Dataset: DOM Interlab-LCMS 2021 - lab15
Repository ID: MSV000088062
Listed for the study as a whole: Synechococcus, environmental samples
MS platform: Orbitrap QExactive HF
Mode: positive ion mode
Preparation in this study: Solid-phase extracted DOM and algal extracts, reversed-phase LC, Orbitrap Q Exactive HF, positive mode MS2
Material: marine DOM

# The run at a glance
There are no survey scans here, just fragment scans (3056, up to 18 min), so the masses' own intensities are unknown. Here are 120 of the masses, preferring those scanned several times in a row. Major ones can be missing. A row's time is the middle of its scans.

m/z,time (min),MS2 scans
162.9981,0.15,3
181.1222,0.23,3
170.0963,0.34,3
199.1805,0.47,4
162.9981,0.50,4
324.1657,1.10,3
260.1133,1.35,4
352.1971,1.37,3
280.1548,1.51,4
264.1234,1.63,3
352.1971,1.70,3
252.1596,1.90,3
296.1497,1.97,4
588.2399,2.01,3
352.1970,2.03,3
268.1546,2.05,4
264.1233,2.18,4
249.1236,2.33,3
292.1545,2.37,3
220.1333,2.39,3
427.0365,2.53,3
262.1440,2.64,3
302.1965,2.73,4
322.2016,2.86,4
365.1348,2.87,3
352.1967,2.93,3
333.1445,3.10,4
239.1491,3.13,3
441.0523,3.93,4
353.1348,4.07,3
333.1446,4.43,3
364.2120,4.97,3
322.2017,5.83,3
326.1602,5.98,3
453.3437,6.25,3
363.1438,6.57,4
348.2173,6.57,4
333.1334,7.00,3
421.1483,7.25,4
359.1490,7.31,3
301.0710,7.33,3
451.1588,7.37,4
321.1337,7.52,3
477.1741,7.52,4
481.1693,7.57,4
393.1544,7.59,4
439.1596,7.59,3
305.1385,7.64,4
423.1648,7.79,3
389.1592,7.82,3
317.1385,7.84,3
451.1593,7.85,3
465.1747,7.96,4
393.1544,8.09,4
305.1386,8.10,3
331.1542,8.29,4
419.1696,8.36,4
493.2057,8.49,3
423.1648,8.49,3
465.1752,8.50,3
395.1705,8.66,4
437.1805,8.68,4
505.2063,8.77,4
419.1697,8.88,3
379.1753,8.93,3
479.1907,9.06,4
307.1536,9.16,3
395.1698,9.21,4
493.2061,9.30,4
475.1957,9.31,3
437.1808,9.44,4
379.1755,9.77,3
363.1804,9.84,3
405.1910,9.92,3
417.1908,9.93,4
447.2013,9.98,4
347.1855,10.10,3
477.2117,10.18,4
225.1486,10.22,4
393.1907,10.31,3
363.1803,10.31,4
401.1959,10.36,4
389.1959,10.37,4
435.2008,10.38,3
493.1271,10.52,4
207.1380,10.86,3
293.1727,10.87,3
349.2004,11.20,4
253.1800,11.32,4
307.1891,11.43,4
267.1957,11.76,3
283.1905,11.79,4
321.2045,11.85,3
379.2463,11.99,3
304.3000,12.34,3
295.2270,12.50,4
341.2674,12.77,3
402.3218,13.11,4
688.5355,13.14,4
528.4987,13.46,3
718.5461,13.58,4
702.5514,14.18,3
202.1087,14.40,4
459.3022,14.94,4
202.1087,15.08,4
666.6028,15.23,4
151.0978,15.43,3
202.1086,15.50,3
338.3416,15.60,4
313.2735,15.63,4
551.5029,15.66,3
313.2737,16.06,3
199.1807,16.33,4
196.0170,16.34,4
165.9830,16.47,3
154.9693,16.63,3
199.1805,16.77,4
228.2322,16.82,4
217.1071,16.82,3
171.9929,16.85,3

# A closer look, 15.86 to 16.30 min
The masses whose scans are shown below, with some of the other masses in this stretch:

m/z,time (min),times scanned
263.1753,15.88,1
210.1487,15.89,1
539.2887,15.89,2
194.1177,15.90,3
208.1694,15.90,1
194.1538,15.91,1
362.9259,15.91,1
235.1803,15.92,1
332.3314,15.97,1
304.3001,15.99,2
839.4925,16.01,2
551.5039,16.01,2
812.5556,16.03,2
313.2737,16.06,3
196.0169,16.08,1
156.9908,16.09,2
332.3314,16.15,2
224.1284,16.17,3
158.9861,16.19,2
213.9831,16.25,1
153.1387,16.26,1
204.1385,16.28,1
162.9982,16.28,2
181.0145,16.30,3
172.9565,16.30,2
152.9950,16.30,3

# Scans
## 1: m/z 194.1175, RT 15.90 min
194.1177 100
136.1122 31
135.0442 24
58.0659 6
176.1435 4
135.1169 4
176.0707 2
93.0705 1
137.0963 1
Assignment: Ion formula C11H16NO2+; adduct and structure open. (p = 0.98).
Ranked candidates for C11H15NO2 [M+H]+: 0.36 2-hydroxy-N-(4-propylphenyl)acetamide, CCCc1ccc(NC(=O)CO)cc1 | 0.64 not listed

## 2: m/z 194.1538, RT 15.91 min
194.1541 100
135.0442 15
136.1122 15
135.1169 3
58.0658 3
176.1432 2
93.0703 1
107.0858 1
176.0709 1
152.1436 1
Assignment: Ion formula C12H20NO+; adduct and structure open. (p = 0.98)

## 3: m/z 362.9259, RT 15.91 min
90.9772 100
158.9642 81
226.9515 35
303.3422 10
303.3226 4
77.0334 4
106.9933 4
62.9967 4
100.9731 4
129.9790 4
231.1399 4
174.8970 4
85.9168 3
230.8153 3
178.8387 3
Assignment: Reads as salt cluster ion. (p = 0.80)

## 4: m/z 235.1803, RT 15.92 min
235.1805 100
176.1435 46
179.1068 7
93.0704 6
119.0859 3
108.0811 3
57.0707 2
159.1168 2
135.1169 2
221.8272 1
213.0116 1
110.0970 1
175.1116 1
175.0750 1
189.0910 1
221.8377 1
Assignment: Ion formula probably C14H23N2O+. (p = 0.83)

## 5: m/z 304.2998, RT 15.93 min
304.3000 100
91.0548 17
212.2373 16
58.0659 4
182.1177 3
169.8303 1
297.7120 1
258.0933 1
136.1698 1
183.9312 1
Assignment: [M]+ of C21H38N; probably Benzododecinium, CCCCCCCCCCCC[N+](C)(C)Cc1ccccc1 or a near isomer. (p = 0.79) Likely class: Benzene and substituted derivatives.

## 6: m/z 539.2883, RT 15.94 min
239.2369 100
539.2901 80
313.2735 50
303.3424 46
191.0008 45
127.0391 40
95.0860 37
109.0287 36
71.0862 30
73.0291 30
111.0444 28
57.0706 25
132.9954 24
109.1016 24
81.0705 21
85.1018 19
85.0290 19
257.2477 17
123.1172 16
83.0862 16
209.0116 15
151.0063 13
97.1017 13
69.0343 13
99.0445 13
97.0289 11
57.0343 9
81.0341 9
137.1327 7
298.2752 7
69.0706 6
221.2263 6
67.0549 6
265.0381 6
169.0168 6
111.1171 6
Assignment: Ion formula probably C25H47O10S+. (p = 0.51)

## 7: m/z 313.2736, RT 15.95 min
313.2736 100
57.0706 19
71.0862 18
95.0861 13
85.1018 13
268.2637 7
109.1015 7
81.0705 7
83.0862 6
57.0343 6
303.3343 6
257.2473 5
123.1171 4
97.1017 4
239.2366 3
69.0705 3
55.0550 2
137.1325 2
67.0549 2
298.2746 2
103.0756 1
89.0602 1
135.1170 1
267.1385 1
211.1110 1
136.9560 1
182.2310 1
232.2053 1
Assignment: Ion formula C19H37O3+; adduct and structure open. (p = 1.00) Likely class: Glycerolipids.

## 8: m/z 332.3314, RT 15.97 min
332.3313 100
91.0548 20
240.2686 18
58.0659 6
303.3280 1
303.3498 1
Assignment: [M]+ of C23H42N: Benzyl-dimethyl-tetradecylammonium, CCCCCCCCCCCCCC[N+](C)(C)Cc1ccccc1, or an isomer much like it. (p = 0.96) Likely class: Benzene and substituted derivatives.

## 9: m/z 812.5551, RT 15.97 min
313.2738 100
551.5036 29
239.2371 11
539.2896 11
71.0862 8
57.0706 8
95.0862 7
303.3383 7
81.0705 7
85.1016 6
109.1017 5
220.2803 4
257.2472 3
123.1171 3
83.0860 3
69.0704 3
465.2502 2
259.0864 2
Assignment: Level 3: SQDG 16:0_16:0 | C41H78O12S | [M+NH4]+. Branching and the place of the chain on the backbone are not determined.

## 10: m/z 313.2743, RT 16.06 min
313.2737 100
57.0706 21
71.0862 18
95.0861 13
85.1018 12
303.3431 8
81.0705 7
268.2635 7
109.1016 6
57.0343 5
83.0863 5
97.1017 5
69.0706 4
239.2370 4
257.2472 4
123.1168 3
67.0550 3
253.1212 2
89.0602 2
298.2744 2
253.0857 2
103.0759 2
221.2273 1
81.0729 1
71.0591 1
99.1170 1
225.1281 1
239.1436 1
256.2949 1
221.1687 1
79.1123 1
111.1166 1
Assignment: Ion formula C19H37O3+; adduct and structure open. (p = 1.00) Likely class: Glycerolipids.

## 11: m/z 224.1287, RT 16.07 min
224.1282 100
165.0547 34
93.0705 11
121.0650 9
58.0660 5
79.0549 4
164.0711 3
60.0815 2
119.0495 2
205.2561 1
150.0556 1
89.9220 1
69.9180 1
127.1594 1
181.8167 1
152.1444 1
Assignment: Ion formula C12H18NO3+; adduct and structure open. (p = 1.00)

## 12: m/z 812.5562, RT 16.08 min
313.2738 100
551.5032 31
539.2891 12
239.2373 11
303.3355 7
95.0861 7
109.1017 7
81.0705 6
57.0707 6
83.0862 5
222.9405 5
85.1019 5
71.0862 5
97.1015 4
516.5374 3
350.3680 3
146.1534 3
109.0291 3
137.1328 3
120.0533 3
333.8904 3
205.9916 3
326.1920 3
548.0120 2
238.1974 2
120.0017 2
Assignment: sulfoquinovosyldiacylglycerol; SQDG 16:0_16:0; C41H78O12S; [M+NH4]+. Branching and the place of the chain on the backbone are not determined.

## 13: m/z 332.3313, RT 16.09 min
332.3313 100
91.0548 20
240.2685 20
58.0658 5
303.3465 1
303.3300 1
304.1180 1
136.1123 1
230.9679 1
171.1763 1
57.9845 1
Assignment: [M]+ of C23H42N: Benzyl-dimethyl-tetradecylammonium, CCCCCCCCCCCCCC[N+](C)(C)Cc1ccccc1, or an isomer much like it. (p = 0.95) Likely class: Benzene and substituted derivatives.

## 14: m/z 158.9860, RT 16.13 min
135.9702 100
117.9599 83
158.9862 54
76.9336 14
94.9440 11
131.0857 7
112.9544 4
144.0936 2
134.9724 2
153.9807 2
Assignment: Reads as inorganic or metal-containing ion. (p = 0.80)

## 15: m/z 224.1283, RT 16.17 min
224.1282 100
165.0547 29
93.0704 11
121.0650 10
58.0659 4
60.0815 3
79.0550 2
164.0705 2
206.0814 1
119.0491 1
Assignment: Ion formula C12H18NO3+; adduct and structure open. (p = 1.00)

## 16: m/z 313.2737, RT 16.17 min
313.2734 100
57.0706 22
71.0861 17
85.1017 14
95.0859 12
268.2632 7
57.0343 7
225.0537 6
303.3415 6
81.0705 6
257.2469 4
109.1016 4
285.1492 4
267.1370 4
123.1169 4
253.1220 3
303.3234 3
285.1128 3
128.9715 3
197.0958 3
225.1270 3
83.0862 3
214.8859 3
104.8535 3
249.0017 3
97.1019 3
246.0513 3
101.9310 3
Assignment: Ion formula C19H37O3+; adduct and structure open. (p = 1.00) Likely class: Glycerolipids.

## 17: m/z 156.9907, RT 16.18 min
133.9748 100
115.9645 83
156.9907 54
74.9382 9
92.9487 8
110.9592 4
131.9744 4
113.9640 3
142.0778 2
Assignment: Reads as inorganic or metal-containing ion. (p = 0.80)

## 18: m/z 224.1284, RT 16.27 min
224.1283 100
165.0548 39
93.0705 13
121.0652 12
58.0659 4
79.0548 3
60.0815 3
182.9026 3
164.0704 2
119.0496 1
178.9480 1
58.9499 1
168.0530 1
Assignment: Ion formula C12H18NO3+; adduct and structure open. (p = 1.00)

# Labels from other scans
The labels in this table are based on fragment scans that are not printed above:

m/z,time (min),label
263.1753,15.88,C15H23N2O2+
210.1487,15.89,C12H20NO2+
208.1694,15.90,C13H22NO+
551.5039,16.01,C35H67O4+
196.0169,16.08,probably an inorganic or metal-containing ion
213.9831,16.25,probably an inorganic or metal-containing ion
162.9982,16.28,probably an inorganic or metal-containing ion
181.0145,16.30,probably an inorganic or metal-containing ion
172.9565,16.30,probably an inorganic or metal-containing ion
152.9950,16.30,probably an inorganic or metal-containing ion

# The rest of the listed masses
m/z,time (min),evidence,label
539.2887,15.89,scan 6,tentatively C25H47O10S+
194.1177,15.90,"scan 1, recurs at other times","C11H16NO2+ (perhaps background, or a peak's tail)"
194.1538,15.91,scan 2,C12H20NO+
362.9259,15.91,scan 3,probably a salt cluster ion
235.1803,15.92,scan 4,tentatively C14H23N2O+
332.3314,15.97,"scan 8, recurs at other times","Benzyl-dimethyl-tetradecylammonium or an isomer, C23H42N [M]+, usually a lab contaminant (perhaps background, or a peak's tail)"
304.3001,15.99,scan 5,"likely Benzododecinium or an isomer, C21H38N [M]+, usually a lab contaminant"
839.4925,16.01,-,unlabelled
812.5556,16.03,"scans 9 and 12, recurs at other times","SQDG 16:0_16:0, C41H78O12S [M+NH4]+ (perhaps background, or a peak's tail)"
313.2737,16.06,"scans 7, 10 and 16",C19H37O3+
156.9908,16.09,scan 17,probably an inorganic or metal-containing ion
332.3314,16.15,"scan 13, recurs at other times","Benzyl-dimethyl-tetradecylammonium or an isomer, C23H42N [M]+, usually a lab contaminant (perhaps background, or a peak's tail)"
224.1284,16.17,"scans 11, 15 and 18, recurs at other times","C12H18NO3+ (perhaps background, or a peak's tail)"
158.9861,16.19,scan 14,probably an inorganic or metal-containing ion
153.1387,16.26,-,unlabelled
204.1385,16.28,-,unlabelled